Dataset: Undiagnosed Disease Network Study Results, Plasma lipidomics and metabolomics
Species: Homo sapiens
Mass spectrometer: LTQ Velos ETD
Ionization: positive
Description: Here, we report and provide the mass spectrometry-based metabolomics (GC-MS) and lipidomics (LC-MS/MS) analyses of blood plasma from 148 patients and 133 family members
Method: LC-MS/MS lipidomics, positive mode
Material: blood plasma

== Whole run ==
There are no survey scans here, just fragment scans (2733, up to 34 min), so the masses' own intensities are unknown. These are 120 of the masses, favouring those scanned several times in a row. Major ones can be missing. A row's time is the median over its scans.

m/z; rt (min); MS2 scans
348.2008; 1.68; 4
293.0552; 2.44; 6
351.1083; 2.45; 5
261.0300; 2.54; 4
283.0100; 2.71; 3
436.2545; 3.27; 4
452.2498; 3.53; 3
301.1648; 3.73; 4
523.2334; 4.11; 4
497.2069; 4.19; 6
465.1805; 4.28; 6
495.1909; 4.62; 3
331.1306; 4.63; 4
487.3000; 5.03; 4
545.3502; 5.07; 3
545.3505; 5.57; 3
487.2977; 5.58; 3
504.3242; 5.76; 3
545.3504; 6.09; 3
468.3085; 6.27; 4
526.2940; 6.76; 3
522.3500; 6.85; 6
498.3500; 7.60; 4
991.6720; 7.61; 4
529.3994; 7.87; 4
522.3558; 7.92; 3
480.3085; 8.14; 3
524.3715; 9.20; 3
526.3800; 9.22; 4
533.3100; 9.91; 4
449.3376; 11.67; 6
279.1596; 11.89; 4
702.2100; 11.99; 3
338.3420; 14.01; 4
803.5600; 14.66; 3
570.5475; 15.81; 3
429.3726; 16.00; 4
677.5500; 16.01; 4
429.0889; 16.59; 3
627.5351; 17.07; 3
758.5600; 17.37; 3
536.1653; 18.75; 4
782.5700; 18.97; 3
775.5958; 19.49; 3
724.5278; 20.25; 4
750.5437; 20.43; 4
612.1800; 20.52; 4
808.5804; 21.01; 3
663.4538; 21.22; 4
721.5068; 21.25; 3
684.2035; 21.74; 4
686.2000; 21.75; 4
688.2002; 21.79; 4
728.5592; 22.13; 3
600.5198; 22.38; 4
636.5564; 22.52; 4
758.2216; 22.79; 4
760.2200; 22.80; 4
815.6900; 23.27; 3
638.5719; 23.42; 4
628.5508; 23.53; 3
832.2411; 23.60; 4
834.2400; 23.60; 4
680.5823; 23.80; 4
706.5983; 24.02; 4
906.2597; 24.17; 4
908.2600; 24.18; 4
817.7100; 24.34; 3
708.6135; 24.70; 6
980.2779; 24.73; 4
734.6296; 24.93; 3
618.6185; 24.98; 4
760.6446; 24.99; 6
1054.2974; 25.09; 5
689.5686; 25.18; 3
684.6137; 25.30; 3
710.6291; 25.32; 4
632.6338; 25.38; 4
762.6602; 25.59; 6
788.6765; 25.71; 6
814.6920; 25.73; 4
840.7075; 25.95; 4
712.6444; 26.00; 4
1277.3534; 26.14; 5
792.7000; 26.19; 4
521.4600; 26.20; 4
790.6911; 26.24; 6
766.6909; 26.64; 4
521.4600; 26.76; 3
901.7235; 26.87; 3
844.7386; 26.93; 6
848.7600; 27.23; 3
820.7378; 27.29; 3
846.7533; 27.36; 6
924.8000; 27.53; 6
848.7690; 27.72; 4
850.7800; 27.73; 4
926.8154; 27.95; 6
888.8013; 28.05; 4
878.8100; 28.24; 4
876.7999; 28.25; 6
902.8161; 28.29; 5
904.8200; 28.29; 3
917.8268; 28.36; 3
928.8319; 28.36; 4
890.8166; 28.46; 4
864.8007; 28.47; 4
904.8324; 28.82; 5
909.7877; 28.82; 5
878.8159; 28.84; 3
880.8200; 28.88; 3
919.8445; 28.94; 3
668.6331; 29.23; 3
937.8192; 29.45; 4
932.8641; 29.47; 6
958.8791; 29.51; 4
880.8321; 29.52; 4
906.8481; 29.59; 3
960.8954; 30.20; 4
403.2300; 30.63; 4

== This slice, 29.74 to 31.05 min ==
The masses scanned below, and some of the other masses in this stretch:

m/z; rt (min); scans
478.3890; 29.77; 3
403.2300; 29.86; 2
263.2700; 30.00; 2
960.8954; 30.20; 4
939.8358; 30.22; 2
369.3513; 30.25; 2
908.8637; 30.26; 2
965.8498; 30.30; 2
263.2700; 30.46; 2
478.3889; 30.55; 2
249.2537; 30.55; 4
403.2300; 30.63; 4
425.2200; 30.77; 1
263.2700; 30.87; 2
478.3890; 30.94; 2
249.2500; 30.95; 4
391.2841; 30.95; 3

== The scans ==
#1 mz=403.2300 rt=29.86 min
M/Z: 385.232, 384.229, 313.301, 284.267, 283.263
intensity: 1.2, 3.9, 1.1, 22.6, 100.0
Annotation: Formula candidates: C24H35O3S+, score 0.29.

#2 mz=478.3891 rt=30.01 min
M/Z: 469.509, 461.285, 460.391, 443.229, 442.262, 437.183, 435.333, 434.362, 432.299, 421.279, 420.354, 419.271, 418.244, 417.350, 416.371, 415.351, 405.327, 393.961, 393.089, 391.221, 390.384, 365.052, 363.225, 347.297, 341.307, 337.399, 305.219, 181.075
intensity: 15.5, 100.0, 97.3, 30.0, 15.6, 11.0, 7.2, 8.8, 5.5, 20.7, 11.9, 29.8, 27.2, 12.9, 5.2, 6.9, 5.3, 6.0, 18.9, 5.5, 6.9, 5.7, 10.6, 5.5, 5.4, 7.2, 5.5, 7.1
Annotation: Best ion formula, uncertain: C29H52NO4+. A better scan would help confirm this.

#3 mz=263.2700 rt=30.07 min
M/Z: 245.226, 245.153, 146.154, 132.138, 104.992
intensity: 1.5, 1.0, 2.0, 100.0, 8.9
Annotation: Best ion formula, uncertain: C14H35N2O2+.
Peaks:
- 132.138 C7H18NO+ (loss of C7H17NO)

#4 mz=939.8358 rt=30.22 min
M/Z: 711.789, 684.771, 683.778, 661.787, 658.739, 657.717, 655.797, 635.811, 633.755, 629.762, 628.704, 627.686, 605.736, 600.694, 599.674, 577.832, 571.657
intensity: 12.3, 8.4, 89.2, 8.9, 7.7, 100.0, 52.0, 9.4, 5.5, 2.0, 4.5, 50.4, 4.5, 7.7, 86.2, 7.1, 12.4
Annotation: Best ion formula, uncertain: C61H111O6+. A better scan would help confirm this.

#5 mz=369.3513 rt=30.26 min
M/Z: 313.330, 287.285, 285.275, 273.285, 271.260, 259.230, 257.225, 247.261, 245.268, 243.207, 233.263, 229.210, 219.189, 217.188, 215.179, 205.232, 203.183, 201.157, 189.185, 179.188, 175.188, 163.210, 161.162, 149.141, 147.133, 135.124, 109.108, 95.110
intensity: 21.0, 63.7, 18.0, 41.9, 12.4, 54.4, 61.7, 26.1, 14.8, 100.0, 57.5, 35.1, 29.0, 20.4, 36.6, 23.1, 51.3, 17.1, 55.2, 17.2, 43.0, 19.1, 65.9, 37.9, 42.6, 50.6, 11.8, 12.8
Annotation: Composition C27H45+; not identified further. A better scan would help confirm this. Some main peaks are unassigned, so the spectrum may be mixed.

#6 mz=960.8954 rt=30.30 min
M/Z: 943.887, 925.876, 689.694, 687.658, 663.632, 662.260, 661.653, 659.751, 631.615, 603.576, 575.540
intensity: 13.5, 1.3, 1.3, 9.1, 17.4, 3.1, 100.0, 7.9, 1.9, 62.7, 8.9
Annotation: Best ion formula, uncertain: C61H118NO6+.

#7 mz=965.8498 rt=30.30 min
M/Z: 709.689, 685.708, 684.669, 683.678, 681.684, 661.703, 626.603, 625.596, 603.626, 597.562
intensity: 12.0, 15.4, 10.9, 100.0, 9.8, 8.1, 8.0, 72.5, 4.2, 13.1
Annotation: Composition C61H114NaO6+; not identified further. A better scan would help confirm this.

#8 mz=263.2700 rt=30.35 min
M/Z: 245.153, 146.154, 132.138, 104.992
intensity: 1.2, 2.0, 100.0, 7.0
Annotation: Best ion formula, uncertain: C14H35N2O2+.
Peaks:
- 132.138 C7H18NO+ (loss of C7H17NO)

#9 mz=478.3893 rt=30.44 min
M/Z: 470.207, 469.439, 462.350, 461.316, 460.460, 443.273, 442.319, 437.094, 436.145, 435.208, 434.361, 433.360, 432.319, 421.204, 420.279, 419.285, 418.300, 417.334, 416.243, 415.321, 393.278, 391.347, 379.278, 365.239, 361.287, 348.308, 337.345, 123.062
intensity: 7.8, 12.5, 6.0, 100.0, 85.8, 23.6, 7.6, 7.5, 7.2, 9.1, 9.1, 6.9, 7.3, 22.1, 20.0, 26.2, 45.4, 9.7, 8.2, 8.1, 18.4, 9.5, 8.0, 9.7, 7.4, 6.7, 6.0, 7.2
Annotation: Best ion formula, uncertain: C29H52NO4+.

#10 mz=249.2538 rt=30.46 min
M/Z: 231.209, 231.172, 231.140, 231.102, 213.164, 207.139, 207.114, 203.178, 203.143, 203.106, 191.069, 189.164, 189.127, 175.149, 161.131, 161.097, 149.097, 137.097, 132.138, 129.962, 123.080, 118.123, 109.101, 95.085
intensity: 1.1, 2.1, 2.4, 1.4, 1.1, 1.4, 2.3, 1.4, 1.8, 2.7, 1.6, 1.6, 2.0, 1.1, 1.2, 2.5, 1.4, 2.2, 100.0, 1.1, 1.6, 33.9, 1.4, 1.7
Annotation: Small ions: 132.138 C7H18NO+, 118.123 C6H16NO+.

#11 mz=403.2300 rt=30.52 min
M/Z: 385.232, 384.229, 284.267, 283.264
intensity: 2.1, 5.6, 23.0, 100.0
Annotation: Best ion formula, uncertain: C20H35O8+. A better scan would help confirm this.

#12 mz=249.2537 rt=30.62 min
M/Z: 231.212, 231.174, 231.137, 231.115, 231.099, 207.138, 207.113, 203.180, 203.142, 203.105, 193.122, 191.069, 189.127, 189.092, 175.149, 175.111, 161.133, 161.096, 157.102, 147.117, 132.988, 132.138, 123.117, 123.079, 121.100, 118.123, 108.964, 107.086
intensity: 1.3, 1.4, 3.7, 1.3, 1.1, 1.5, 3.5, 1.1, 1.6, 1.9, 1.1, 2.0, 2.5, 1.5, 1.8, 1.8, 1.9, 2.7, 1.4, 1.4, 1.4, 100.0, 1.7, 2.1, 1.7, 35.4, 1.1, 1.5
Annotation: Small ions: 132.138 C7H18NO+, 118.123 C6H16NO+.

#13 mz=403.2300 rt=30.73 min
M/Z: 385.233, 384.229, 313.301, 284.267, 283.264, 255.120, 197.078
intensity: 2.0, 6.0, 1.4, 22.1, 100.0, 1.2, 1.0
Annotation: Best ion formula, uncertain: C20H35O8+. A better scan would help confirm this.

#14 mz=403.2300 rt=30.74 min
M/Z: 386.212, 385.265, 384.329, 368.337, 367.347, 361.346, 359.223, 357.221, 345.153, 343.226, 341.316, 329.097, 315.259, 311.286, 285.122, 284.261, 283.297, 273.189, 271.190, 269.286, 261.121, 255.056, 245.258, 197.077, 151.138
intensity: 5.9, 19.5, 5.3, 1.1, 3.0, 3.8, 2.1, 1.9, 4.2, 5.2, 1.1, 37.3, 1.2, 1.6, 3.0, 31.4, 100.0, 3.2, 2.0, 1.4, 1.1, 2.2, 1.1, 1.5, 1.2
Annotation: Best ion formula, uncertain: C20H35O8+. A better scan would help confirm this.

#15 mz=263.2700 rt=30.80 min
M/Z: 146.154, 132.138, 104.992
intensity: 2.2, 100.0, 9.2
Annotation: Best ion formula, uncertain: C14H35N2O2+.
Peaks:
- 132.138 C7H18NO+ (loss of C7H17NO)

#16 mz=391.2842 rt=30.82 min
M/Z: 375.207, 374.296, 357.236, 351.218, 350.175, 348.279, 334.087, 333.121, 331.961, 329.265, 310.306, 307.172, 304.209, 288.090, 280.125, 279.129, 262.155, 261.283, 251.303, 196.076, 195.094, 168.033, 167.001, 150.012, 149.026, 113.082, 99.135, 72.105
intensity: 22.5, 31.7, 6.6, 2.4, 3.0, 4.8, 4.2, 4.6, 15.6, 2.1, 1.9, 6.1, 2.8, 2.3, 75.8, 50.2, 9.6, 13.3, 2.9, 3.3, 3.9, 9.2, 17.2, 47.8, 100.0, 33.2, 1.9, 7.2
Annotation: Best ion formula, uncertain: C24H39O4+. Some main peaks are unassigned, so the spectrum may be mixed.

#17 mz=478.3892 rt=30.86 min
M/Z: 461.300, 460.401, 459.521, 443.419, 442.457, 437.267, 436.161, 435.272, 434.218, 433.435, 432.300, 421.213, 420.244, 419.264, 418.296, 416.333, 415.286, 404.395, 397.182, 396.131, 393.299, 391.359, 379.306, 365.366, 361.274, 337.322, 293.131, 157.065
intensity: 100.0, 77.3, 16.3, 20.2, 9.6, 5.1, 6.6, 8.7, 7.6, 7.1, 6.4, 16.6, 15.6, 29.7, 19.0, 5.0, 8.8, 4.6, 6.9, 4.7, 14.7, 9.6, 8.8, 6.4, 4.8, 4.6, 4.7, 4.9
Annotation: Best ion formula, uncertain: C29H52NO4+. A better scan would help confirm this.

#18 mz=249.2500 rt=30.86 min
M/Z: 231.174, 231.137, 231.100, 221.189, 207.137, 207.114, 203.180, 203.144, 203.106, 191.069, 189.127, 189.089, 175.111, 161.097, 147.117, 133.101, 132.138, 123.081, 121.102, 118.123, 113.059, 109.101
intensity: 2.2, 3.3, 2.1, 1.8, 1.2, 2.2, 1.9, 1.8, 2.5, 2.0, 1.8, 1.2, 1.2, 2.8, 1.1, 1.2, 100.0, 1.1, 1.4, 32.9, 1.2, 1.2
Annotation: No confident match or formula.

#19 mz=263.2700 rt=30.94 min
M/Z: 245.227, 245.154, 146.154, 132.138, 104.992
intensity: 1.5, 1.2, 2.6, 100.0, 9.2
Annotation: Best ion formula, uncertain: C14H35N2O2+.
Peaks:
- 132.138 C7H18NO+ (loss of C7H17NO)

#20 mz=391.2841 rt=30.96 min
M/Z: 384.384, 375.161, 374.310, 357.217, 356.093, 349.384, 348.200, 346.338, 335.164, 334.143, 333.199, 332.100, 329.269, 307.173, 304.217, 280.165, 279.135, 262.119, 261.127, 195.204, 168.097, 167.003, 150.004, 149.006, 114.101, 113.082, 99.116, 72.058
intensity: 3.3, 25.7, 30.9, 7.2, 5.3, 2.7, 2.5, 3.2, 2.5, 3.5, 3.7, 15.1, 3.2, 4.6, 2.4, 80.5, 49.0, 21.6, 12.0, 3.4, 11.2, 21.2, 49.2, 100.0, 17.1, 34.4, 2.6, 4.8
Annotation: Composition C24H39O4+; not identified further. A better scan would help confirm this. Some main peaks are unassigned, so the spectrum may be mixed.

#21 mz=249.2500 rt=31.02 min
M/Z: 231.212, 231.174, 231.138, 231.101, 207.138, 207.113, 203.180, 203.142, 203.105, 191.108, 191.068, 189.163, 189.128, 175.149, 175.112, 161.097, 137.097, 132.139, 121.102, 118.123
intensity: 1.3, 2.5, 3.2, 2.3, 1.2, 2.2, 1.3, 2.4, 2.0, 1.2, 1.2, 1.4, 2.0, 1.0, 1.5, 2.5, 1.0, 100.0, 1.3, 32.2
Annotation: Unassigned.

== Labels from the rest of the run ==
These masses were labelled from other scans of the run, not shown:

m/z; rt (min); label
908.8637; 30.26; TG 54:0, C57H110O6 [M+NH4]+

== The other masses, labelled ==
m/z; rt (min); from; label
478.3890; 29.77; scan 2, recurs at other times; tentatively C29H52NO4+ (perhaps background, or a peak's tail)
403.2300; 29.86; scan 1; unknown
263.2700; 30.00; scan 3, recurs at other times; tentatively C14H35N2O2+ (perhaps background, or a peak's tail)
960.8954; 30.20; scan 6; tentatively C61H118NO6+
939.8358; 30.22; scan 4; tentatively C61H111O6+
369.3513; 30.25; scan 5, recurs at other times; probably C27H45+ (the spectrum may be mixed) (perhaps background, or a peak's tail)
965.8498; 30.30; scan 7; probably C61H114NaO6+
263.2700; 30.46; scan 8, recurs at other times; tentatively C14H35N2O2+ (perhaps background, or a peak's tail)
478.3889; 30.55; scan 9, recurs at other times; tentatively C29H52NO4+ (perhaps background, or a peak's tail)
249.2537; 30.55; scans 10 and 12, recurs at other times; unknown (perhaps background, or a peak's tail)
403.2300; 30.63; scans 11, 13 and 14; tentatively C20H35O8+
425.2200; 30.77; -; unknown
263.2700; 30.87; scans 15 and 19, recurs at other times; tentatively C14H35N2O2+ (perhaps background, or a peak's tail)
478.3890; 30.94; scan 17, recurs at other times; tentatively C29H52NO4+ (perhaps background, or a peak's tail)
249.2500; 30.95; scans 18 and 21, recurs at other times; unknown (perhaps background, or a peak's tail)
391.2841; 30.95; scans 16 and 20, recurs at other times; tentatively C24H39O4+ (the spectrum may be mixed) (perhaps background, or a peak's tail)